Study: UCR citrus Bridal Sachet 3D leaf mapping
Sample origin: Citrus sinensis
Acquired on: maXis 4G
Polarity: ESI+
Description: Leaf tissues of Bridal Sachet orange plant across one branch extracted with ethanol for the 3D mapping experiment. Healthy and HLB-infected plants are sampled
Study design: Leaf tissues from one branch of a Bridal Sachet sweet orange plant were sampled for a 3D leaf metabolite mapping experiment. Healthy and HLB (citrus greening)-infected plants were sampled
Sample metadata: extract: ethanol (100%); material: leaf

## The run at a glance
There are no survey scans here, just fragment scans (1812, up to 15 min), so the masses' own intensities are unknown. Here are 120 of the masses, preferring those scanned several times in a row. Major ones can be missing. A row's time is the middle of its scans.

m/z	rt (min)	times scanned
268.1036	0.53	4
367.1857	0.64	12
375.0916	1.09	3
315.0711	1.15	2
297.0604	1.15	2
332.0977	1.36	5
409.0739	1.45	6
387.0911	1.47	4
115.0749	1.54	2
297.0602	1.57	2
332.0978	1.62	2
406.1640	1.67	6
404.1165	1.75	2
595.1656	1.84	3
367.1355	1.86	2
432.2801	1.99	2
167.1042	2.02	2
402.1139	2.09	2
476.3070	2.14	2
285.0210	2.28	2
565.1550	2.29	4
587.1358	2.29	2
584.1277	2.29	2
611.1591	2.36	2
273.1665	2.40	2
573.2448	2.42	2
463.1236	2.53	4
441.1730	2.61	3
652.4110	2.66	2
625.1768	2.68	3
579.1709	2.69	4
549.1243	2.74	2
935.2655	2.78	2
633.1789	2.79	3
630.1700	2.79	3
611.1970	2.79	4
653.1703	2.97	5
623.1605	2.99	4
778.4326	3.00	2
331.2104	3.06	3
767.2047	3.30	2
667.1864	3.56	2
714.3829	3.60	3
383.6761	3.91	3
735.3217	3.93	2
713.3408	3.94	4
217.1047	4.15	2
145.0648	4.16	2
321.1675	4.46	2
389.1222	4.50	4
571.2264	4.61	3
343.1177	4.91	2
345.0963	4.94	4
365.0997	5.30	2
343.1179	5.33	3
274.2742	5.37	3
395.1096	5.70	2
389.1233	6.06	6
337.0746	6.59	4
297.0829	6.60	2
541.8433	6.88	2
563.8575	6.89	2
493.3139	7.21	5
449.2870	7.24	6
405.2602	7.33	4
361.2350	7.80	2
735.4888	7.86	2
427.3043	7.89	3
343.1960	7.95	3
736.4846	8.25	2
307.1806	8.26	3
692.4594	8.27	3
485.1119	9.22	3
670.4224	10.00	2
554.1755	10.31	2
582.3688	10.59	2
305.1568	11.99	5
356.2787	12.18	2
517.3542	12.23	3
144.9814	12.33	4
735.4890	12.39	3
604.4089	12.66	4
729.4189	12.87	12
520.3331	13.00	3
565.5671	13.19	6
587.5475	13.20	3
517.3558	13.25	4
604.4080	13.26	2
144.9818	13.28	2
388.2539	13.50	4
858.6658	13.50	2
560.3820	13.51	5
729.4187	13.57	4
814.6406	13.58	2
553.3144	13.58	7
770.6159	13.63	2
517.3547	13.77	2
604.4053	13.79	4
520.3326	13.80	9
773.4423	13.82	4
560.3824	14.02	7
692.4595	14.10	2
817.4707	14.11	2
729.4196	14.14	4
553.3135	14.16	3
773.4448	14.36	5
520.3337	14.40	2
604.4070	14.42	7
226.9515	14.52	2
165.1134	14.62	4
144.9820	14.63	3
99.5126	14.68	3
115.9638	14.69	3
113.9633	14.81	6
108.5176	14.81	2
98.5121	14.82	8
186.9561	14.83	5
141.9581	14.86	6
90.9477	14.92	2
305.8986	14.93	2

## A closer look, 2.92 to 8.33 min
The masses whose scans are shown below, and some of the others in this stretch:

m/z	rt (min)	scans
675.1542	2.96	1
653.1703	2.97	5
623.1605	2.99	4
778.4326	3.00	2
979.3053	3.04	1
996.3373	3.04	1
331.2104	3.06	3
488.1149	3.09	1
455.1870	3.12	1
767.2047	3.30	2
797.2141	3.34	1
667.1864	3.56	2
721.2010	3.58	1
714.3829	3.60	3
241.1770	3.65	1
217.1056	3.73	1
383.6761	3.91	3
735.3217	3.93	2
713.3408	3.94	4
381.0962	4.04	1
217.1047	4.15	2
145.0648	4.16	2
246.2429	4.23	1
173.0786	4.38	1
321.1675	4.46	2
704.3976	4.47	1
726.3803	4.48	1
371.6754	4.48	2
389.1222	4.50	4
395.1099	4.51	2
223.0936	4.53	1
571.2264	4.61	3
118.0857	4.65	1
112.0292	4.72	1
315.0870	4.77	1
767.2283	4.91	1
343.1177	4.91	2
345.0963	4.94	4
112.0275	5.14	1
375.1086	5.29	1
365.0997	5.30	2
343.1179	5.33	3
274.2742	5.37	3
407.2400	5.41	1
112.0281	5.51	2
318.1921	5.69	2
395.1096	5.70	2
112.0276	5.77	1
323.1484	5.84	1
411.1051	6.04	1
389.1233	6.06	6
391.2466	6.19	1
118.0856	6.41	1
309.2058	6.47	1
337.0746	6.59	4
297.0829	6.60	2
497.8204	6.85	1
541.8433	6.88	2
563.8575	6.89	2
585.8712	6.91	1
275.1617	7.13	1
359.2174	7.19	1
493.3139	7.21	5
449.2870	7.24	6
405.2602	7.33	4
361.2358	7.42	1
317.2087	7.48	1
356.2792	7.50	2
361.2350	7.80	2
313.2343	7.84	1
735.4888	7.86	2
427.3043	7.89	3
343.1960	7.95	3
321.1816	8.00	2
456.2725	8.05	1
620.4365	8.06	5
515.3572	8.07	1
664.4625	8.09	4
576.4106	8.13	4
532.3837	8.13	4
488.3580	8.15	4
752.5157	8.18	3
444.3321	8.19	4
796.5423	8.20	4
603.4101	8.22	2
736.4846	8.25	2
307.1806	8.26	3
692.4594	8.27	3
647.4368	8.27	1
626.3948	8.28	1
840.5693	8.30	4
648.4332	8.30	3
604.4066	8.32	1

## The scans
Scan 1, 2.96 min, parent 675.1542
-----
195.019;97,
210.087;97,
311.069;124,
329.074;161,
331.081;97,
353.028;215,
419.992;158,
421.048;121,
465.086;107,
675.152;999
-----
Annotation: Tentatively COc1cc(-c2oc3c(OC)c(O)cc(O)c3c(=O)c2OC2OC(COC(=O)CC(C)(O)CC(=O)O)C(O)C(O)C2O)ccc1O or a related isomer (C29H32O17, [M+Na]+). A better scan would help confirm this. Estimated probability 0.50.
Annotated peaks: m/z 329.074 C19H14NaO4+ | m/z 675.152 precursor
Chance of each structure for C29H32O17 [M+Na]+: 30% COc1cc(-c2oc3c(OC)c(O)cc(O)c3c(=O)c2OC2OC(COC(=O)CC(C)(O)CC(=O)O)C(O)C(O)C2O)ccc1O | 70% something else

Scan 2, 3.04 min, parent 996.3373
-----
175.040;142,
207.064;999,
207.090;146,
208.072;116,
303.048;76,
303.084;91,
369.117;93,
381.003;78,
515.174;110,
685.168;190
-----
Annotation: Ion formula probably C45H58NO24+. Another ion of the same compound would help confirm this. Estimated probability 0.77.
Annotated peaks: m/z 175.040 C10H7O3+ | m/z 207.064 C11H11O4+ | m/z 303.048 C15H11O7+ | m/z 303.084 C16H15O6+ | m/z 369.117 C17H21O9+

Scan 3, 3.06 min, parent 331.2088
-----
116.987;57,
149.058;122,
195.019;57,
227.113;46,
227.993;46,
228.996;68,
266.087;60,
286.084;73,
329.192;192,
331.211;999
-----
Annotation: Ion formula probably C15H32NaO6+. Another ion of the same compound would help confirm this.

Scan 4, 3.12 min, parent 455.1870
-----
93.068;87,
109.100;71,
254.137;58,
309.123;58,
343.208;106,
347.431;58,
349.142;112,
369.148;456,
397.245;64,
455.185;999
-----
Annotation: C20H32NaO10+; most likely C20H32O10 as [M+Na]+. No structure assigned. A better scan would help confirm this. Estimated probability 0.76.
Annotated peaks: m/z 369.148 C16H26NaO8+ (C4H6O2 lost) | m/z 455.185 precursor

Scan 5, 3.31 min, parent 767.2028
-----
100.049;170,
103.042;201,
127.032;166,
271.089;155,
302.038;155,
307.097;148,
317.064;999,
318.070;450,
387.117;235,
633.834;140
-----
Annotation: Ion formula probably C34H39O20+. Estimated probability 0.61.
Annotated peaks: m/z 307.097 C19H15O4+ | m/z 317.064 C16H13O7+

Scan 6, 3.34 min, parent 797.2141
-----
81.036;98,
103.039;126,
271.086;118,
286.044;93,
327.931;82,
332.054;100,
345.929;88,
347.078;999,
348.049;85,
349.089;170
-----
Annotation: Ion formula probably C35H41O21+. Estimated probability 0.58.
Annotated peaks: m/z 103.039 C4H7O3+ | m/z 349.089 C17H17O8+

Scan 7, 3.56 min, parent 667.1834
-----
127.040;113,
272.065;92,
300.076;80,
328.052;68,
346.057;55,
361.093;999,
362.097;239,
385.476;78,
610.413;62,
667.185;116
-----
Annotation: Ion formula probably C30H35O17+. A better scan would help confirm this. Estimated probability 0.89.
Annotated peaks: m/z 127.040 C6H7O3+ | m/z 667.185 precursor
Chance of each structure for C30H34O17 [M+H]+: 8% Sudachiin B, COc1cc(-c2cc(=O)c3c(O)c(OC)c(O)c(OC)c3o2)ccc1OC1OC(COC(=O)CC(C)(O)COC=O)C(O)C(O)C1O | 5% Sudachiin C, COc1cc(-c2cc(=O)c3c(O)c(OC)c(OC4OC(COC(=O)CC(C)(O)COC=O)C(O)C(O)C4O)c(OC)c3o2)ccc1O | 4% COc1cc(-c2cc(=O)c3c(O)c(OC)c(OC4OC(COC(=O)CC(C)(O)CC(=O)O)C(O)C(O)C4O)c(OC)c3o2)ccc1O | 83% something else

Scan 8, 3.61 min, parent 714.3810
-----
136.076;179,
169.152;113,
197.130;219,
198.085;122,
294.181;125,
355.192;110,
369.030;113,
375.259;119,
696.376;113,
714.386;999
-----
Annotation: C35H52N7O9+; most likely C35H51N7O9 as [M+H]+. No structure assigned. A better scan would help confirm this. Estimated probability 0.92.
Annotated peaks: m/z 136.076 C8H10NO+ | m/z 197.130 C15H17+ | m/z 198.085 C8H12N3O3+ | m/z 294.181 C15H24N3O3+ | m/z 375.259 C17H35N4O5+ | m/z 714.386 precursor
Chance of each structure for C35H51N7O9 [M+H]+: 19% CC(C)C1NC(=O)C2CCCN2C(=O)C(C(C)C)NC(=O)C2CCCN2C(=O)C(C(C)O)NC(=O)CNC(=O)C(Cc2ccc(O)cc2)NC1=O (in silico) | 81% something else

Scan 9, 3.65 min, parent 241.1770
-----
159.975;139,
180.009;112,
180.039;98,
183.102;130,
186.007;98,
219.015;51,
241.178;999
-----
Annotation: Composition C12H26NaO3+; not identified further. Another ion of the same compound would help confirm this.

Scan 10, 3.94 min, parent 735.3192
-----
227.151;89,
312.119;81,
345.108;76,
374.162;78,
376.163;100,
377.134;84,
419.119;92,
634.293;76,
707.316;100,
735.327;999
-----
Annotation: Tentatively Citrusin II, CC1NC(=O)C2CCCN2C(=O)CNC(=O)CNC(=O)C(Cc2c[nH]c3ccccc23)NC(=O)C(Cc2ccccc2)NC(=O)C2CCCN2C1=O or a related isomer (C37H44N8O7, [M+Na]+). A better scan would help confirm this. Estimated probability 0.51.

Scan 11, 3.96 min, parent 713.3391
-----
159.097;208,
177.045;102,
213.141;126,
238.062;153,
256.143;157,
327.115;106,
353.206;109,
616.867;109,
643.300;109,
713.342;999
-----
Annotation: Appears at about the same time as scan 10, and together they fit one molecule, C37H44N8O7, as [M+Na]+ there and [M+H]+ here. That would make the ion C37H45N8O7+.
Annotated peaks: m/z 256.143 C15H18N3O+ | m/z 643.300 C33H39N8O6+ (C4H6O lost) | m/z 713.342 precursor
Chance of each structure for C37H44N8O7 [M+H]+: 19% CC1NC(=O)CNC(=O)CNC(=O)C(Cc2ccccc2)NC(=O)C(Cc2c[nH]c3ccccc23)NC(=O)C2CCCN2C(=O)C2CCCN2C1=O (in silico) | 81% something else

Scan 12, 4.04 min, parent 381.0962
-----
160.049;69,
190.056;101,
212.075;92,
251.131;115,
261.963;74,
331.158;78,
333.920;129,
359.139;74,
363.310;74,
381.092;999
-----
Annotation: Ion formula probably C19H18NaO7+. A better scan would help confirm this.

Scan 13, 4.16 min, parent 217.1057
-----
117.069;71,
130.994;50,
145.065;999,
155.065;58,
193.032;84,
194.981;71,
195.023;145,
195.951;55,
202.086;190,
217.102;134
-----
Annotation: Candidate ion formulas, none certain: C10H17O5+ 0.27. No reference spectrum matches.

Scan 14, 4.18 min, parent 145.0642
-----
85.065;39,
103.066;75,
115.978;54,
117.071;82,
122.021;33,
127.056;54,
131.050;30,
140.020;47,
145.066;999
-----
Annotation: Ion formula probably C10H9O+.

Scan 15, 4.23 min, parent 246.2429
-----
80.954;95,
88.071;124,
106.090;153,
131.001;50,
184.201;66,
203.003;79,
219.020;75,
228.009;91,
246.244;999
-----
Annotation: Ion formula probably C14H32NO2+.

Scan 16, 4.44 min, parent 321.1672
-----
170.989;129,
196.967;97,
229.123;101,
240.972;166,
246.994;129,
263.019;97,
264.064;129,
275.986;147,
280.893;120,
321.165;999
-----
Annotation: Ion formula probably C16H26NaO5+. Another ion of the same compound would help confirm this.

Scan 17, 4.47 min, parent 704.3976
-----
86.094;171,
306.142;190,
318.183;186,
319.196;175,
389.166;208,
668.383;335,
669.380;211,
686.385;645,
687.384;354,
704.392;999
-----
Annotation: C34H54N7O9+; most likely C34H53N7O9 as [M+H]+. No structure assigned. A better scan would help confirm this. Estimated probability 0.83.
Annotated peaks: m/z 319.196 C13H27N4O5+ | m/z 686.385 C34H52N7O8+ (H2O lost) | m/z 704.392 precursor

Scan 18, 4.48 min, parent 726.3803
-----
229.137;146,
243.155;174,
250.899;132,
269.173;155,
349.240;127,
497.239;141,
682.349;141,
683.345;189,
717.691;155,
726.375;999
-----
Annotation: Elutes with scan 17, and the two masses fit one molecule, C34H53N7O9, as [M+H]+ there and [M+Na]+ here. The ion is then C34H53N7NaO9+.
Annotated peaks: m/z 229.137 C6H18N6NaO2+ | m/z 726.375 precursor

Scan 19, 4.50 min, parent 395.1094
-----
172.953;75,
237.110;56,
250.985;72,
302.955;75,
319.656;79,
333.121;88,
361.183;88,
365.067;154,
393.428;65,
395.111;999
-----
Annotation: Ion formula probably C20H20NaO7+. A better scan would help confirm this.

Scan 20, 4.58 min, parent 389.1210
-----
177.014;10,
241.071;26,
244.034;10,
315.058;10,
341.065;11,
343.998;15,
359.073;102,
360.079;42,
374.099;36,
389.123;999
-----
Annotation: Ion formula probably C20H21O8+. Estimated probability 0.68.
Annotated peaks: m/z 241.071 C11H13O6+ (C9H8O2 lost) | m/z 341.065 C18H13O7+ | m/z 359.073 C18H15O8+ (C2H6 lost) | m/z 389.123 precursor

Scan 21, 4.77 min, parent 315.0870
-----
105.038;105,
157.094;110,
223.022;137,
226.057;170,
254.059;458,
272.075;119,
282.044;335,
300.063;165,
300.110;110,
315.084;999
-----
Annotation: Ion formula probably C17H15O6+.

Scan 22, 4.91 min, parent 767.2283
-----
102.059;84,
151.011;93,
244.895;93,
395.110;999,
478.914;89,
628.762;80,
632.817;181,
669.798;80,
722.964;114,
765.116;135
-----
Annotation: Composition C40H40NaO14+; not identified further. A better scan would help confirm this. Estimated probability 0.98.

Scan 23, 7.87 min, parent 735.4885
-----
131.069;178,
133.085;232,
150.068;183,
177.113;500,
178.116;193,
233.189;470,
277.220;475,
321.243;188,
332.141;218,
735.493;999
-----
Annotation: Ion formula probably C38H71O13+. A better scan would help confirm this.

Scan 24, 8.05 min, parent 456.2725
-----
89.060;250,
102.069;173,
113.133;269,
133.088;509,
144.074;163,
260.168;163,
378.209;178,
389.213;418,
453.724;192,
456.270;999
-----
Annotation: Low-mass fragments fit 113.133 C8H17+, 89.060 C4H9O2+. Possible markers: 89.060 (polyethylene glycol unit). No formula scored well. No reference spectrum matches.

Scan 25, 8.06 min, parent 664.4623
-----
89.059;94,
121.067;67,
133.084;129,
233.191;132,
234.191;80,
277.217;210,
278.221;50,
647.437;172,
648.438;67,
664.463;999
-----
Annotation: [M+NH4]+ of C34H62O11; best candidate, uncertain: Oxtoxynol-10, CC(C)(C)CC(C)(C)c1ccc(OCCOCCOCCOCCOCCOCCOCCOCCOCCOCCO)cc1. Estimated probability 0.57.
Annotated peaks: m/z 89.059 C4H9O2+ | m/z 133.084 C6H13O3+ | m/z 233.191 C16H25O+ | m/z 277.217 C18H29O2+ | m/z 647.437 C34H63O11+ (NH3 lost) | m/z 664.463 precursor
Chance of each structure for C34H62O11 [M+NH4]+: 57% Oxtoxynol-10, CC(C)(C)CC(C)(C)c1ccc(OCCOCCOCCOCCOCCOCCOCCOCCOCCOCCO)cc1 | 10% CCCCCCCCc1ccc(OCCOCCOCCOCCOCCOCCOCCOCCOCCOCCO)cc1 | 4% CCCCCC(C)(C)c1ccc(OCCOCCOCCOCCOCCOCCOCCOCCOCCOCCO)cc1 | 29% something else

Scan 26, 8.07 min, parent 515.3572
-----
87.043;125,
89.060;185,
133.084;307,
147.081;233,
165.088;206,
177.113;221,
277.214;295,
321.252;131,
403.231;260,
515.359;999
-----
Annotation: Ion formula probably C28H51O8+. A better scan would help confirm this.

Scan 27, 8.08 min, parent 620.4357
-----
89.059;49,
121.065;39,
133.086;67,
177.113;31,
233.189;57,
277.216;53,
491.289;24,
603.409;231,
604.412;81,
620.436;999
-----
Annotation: [M+NH4]+ of C32H58O10; best candidate, uncertain: Igepal CA, CC(C)(C)CC(C)(C)c1ccc(OCCOCCOCCOCCOCCOCCOCCOCCOCCO)cc1. Estimated probability 0.57.
Annotated peaks: m/z 89.059 C4H9O2+ | m/z 121.065 C8H9O+ | m/z 133.086 C6H13O3+ | m/z 233.189 C16H25O+ | m/z 277.216 C18H29O2+ | m/z 603.409 C32H59O10+ (NH3 lost) | m/z 620.436 precursor
Chance of each structure for C32H58O10 [M+NH4]+: 57% Igepal CA, CC(C)(C)CC(C)(C)c1ccc(OCCOCCOCCOCCOCCOCCOCCOCCOCCO)cc1 | 13% CCCCCCCCc1ccc(OCCOCCOCCOCCOCCOCCOCCOCCOCCO)cc1 | 30% something else

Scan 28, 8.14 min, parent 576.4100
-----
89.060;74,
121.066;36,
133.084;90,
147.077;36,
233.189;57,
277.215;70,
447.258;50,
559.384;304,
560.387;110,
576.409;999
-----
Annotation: [M+NH4]+ of C30H54O9, probably Anapoe-X-114, CC(C)(C)CC(C)(C)c1ccc(OCCOCCOCCOCCOCCOCCOCCOCCO)cc1. Estimated probability 0.73.
Annotated peaks: m/z 89.060 C4H9O2+ from *CCOCCO | m/z 121.066 C8H9O+ | m/z 133.084 C6H13O3+ from *CCOCCOCCO | m/z 233.189 C16H25O+ from *CCOc1ccc(C(C)(C)CC(C)(C)C)cc1 | m/z 277.215 C18H29O2+ from *CCOCCOc1ccc(C(C)(C)CC(C)(C)C)cc1 | m/z 447.258 C22H39O9+ from *c1ccc(OCCOCCOCCOCCOCCOCCOCCOCCO)cc1 | m/z 559.384 C30H55O9+ (NH3 lost) | m/z 576.409 precursor
Chance of each structure for C30H54O9 [M+NH4]+: 73% Anapoe-X-114, CC(C)(C)CC(C)(C)c1ccc(OCCOCCOCCOCCOCCOCCOCCOCCO)cc1 | 4% CCCCCCCCc1ccc(OCCOCCOCCOCCOCCOCCOCCOCCO)cc1 | 23% something else

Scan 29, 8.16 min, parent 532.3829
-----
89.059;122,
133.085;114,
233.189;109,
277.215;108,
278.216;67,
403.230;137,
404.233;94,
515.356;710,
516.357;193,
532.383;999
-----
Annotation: [M+NH4]+ of C28H50O8, probably CC(C)(C)CC(C)(C)c1ccc(OCCOCCOCCOCCOCCOCCOCCO)cc1. Estimated probability 0.75.
Annotated peaks: m/z 233.189 C16H25O+ from *CCOc1ccc(C(C)(C)CC(C)(C)C)cc1 | m/z 277.215 C18H29O2+ from *CCOCCOc1ccc(C(C)(C)CC(C)(C)C)cc1 | m/z 403.230 C20H35O8+ from *c1ccc(OCCOCCOCCOCCOCCOCCOCCO)cc1 | m/z 515.356 C28H51O8+ (NH3 lost) | m/z 532.383 precursor
Chance of each structure for C28H50O8 [M+NH4]+: 75% CC(C)(C)CC(C)(C)c1ccc(OCCOCCOCCOCCOCCOCCOCCO)cc1 | 4% CCCCCC(C)(C)c1ccc(OCCOCCOCCOCCOCCOCCOCCO)cc1 | 21% something else

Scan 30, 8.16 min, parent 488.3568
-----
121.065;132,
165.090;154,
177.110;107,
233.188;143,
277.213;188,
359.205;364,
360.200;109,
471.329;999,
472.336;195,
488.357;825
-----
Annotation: [M+NH4]+ of C26H46O7, probably CC(C)(C)CC(C)(C)c1ccc(OCCOCCOCCOCCOCCOCCO)cc1. Estimated probability 0.74.
Annotated peaks: m/z 121.065 C8H9O+ | m/z 165.090 C10H13O2+ | m/z 233.188 C16H25O+ from *CCOc1ccc(C(C)(C)CC(C)(C)C)cc1 | m/z 359.205 C18H31O7+ from *c1ccc(OCCOCCOCCOCCOCCOCCO)cc1 | m/z 360.200 C17H30NO7+ (C9H20 lost) | m/z 471.329 C26H47O7+ (NH3 lost) | m/z 488.357 precursor
Chance of each structure for C26H46O7 [M+NH4]+: 74% CC(C)(C)CC(C)(C)c1ccc(OCCOCCOCCOCCOCCOCCO)cc1 | 26% something else

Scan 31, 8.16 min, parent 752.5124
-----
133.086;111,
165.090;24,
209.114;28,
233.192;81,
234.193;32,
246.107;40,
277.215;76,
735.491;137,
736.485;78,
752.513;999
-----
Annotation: Ion formula probably C38H74NO13+. A better scan would help confirm this. Estimated probability 0.87.
Annotated peaks: m/z 133.086 C6H13O3+ | m/z 165.090 C10H13O2+ | m/z 277.215 C18H29O2+ | m/z 735.491 C38H71O13+ (NH3 lost) | m/z 736.485 C37H70NO13+ (CH4 lost) | m/z 752.513 precursor

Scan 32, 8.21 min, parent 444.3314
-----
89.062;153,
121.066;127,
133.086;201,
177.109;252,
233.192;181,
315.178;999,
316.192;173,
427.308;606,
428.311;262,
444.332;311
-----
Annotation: Ion formula probably C24H46NO6+. Estimated probability 0.84.
Annotated peaks: m/z 121.066 C8H9O+ | m/z 315.178 C16H27O6+ (C8H19N lost) | m/z 427.308 C24H43O6+ (NH3 lost) | m/z 444.332 precursor
Chance of each structure for C24H42O6 [M+NH4]+: 9% CCCCCC(C)(C)c1ccc(OCCOCCOCCOCCOCCO)cc1 | 4% CCCCCCCCc1ccc(OCCOCCOCCOCCOCCO)cc1 | 87% something else

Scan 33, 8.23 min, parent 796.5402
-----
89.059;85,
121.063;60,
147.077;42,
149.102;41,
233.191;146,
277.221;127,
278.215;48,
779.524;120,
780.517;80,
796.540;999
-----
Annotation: Ion formula probably C40H78NO14+. A better scan would help confirm this. Estimated probability 0.80.
Annotated peaks: m/z 89.059 C4H9O2+ | m/z 121.063 C8H9O+ | m/z 233.191 C16H25O+ | m/z 796.540 precursor
Chance of each structure for C40H74O14 [M+NH4]+: 13% Triton X-100.13, CC(C)(C)CC(C)(C)c1ccc(OCCOCCOCCOCCOCCOCCOCCOCCOCCOCCOCCOCCOCCO)cc1 | 7% CCCCCCCCc1ccc(OCCOCCOCCOCCOCCOCCOCCOCCOCCOCCOCCOCCOCCO)cc1 | 80% something else

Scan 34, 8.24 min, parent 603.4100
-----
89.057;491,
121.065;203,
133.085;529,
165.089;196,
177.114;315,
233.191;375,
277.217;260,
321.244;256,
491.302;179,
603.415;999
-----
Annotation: Ion formula probably C32H59O10+.

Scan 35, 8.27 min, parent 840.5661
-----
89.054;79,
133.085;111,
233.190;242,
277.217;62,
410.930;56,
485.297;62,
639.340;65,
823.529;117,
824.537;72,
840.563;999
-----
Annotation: Ion formula probably C42H82NO15+. A better scan would help confirm this. Estimated probability 0.72.
Annotated peaks: m/z 133.085 C6H13O3+ | m/z 233.190 C16H25O+ | m/z 277.217 C18H29O2+ | m/z 485.297 C22H45O11+ | m/z 824.537 C41H78NO15+ (CH4 lost) | m/z 840.563 precursor

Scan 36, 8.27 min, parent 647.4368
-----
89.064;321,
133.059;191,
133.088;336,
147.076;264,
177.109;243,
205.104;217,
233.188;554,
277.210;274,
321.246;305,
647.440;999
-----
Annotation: Ion formula probably C34H63O11+. A better scan would help confirm this. Some main peaks are unassigned, so the spectrum may be mixed.

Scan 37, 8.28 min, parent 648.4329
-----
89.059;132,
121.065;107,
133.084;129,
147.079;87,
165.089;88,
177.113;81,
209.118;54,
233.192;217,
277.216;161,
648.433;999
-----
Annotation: Ion formula probably C34H63O11+. What was isolated is the M+1 isotope of that ion. Estimated probability 0.67.

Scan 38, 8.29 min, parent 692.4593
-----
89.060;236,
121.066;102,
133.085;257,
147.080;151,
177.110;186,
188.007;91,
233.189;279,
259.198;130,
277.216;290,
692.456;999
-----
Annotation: Ion formula probably C36H67O12+. What was isolated is the M+1 isotope of that ion. Estimated probability 0.79.

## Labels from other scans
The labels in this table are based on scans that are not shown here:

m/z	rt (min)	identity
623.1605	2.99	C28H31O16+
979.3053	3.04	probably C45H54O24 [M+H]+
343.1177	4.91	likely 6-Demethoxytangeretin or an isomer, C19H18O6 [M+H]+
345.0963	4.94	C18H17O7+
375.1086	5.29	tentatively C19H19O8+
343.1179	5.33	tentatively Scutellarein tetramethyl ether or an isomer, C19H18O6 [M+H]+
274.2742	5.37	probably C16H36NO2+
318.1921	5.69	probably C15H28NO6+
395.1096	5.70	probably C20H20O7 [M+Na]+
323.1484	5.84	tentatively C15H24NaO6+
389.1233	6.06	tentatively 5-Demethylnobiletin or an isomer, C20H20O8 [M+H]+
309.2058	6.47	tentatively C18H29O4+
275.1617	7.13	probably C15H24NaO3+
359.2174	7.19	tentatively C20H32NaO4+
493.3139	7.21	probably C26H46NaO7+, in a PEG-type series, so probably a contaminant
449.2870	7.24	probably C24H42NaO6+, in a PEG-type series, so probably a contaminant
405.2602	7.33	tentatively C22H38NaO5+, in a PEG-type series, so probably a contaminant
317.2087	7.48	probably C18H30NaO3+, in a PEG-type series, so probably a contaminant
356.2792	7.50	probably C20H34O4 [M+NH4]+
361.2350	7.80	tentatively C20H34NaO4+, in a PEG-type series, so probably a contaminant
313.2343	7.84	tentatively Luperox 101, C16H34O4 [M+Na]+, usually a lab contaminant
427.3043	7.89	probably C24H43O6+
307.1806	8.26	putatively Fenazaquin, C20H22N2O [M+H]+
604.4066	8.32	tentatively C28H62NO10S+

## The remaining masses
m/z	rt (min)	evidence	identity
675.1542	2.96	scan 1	tentatively COc1cc(-c2oc3c(OC)c(O)cc(O)c3c(=O)c2OC2OC(COC(=O)CC(C)(O)CC(=O)O)C(O)C(O)C2O)ccc1O or an isomer, C29H32O17 [M+Na]+
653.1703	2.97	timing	probably [M+H]+ of the molecule that gives 675.1542 (C29H32O17)
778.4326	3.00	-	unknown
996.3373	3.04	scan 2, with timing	probably [M+NH4]+ of the molecule that gives 979.3053 (C45H54O24)
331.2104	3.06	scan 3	tentatively C15H32NaO6+
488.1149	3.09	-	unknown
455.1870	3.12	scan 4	probably C20H32O10 [M+Na]+
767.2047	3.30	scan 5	tentatively C34H39O20+
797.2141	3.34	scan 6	tentatively C35H41O21+
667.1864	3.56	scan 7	tentatively C30H35O17+
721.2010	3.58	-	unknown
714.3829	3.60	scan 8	probably C35H51N7O9 [M+H]+
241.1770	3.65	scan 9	probably C12H26NaO3+
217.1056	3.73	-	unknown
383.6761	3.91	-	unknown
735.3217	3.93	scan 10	tentatively Citrusin II or an isomer, C37H44N8O7 [M+Na]+
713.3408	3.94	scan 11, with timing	probably [M+H]+ of the molecule that gives 735.3217 (tentatively Citrusin II or an isomer)
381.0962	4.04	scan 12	tentatively C19H18NaO7+
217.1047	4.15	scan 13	unknown
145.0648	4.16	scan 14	tentatively C10H9O+
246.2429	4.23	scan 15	tentatively C14H32NO2+
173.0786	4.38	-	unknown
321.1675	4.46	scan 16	tentatively C16H26NaO5+
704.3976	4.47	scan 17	probably C34H53N7O9 [M+H]+
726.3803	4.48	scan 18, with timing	probably [M+Na]+ of the molecule that gives 704.3976 (C34H53N7O9)
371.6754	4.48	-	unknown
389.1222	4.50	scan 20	tentatively C20H21O8+
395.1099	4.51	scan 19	tentatively C20H20NaO7+
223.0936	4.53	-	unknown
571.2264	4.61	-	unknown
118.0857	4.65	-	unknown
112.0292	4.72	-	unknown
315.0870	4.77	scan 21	tentatively C17H15O6+
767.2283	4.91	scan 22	probably C40H40NaO14+
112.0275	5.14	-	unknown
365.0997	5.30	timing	probably [M+Na]+ of the molecule that gives 343.1179 (tentatively Scutellarein tetramethyl ether or an isomer)
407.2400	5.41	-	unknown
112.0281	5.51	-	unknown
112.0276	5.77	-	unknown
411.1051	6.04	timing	probably [M+Na]+ of the molecule that gives 389.1233 (tentatively 5-Demethylnobiletin or an isomer)
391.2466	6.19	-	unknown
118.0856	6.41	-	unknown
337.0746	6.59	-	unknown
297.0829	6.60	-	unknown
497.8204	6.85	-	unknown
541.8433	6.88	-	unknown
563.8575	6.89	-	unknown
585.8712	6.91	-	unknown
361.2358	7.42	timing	probably [M+Na]+ of the molecule that gives 356.2792 (C20H34O4)
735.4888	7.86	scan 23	tentatively C38H71O13+
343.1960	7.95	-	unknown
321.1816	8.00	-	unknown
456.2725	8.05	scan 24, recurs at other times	unknown (perhaps background, or a peak's tail)
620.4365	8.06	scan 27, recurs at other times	tentatively Igepal CA, C32H58O10 [M+NH4]+, usually a lab contaminant (perhaps background, or a peak's tail)
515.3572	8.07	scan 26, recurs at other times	tentatively C28H51O8+ (perhaps background, or a peak's tail)
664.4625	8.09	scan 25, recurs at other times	tentatively Oxtoxynol-10, C34H62O11 [M+NH4]+, usually a lab contaminant (perhaps background, or a peak's tail)
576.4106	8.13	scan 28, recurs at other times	likely Anapoe-X-114, C30H54O9 [M+NH4]+, usually a lab contaminant (perhaps background, or a peak's tail)
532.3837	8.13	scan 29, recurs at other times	likely CC(C)(C)CC(C)(C)c1ccc(OCCOCCOCCOCCOCCOCCOCCO)cc1, C28H50O8 [M+NH4]+, usually a lab contaminant (perhaps background, or a peak's tail)
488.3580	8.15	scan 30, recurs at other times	likely CC(C)(C)CC(C)(C)c1ccc(OCCOCCOCCOCCOCCOCCO)cc1, C26H46O7 [M+NH4]+, usually a lab contaminant (perhaps background, or a peak's tail)
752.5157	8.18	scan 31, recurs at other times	tentatively C38H74NO13+ (perhaps background, or a peak's tail)
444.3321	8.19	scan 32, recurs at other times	tentatively C24H46NO6+ (perhaps background, or a peak's tail)
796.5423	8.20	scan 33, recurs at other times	tentatively C40H78NO14+ (perhaps background, or a peak's tail)
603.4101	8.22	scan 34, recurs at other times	tentatively C32H59O10+ (perhaps background, or a peak's tail)
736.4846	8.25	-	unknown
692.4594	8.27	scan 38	perhaps an isotope peak of C36H67O12+
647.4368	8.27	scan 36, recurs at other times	tentatively C34H63O11+ (the spectrum may be mixed) (perhaps background, or a peak's tail)
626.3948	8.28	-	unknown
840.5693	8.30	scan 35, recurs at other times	tentatively C42H82NO15+ (perhaps background, or a peak's tail)
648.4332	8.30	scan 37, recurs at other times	perhaps an isotope peak of C34H63O11+ (perhaps background, or a peak's tail)

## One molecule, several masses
- At 2.96 min, 2 masses probably come from one molecule, tentatively COc1cc(-c2oc3c(OC)c(O)cc(O)c3c(=O)c2OC2OC(COC(=O)CC(C)(O)CC(=O)O)C(O)C(O)C2O)ccc1O or an isomer (C29H32O17): 675.1542 [M+Na]+ and 653.1703 [M+H]+.
- At 3.04 min, 2 masses probably come from one molecule, C45H54O24: 979.3053 [M+H]+ and 996.3373 [M+NH4]+.
- At 3.93 min, 2 masses probably come from one molecule, tentatively Citrusin II or an isomer (C37H44N8O7): 735.3217 [M+Na]+ and 713.3408 [M+H]+.
- At 4.47 min, 2 masses probably come from one molecule, C34H53N7O9: 704.3976 [M+H]+ and 726.3803 [M+Na]+.
- At 5.33 min, 2 masses probably come from one molecule, tentatively Scutellarein tetramethyl ether or an isomer (C19H18O6): 343.1179 [M+H]+ and 365.0997 [M+Na]+.
- At 6.06 min, 2 masses probably come from one molecule, tentatively 5-Demethylnobiletin or an isomer (C20H20O8): 389.1233 [M+H]+ and 411.1051 [M+Na]+.
- At 7.50 min, 2 masses probably come from one molecule, C20H34O4: 356.2792 [M+NH4]+ and 361.2358 [M+Na]+.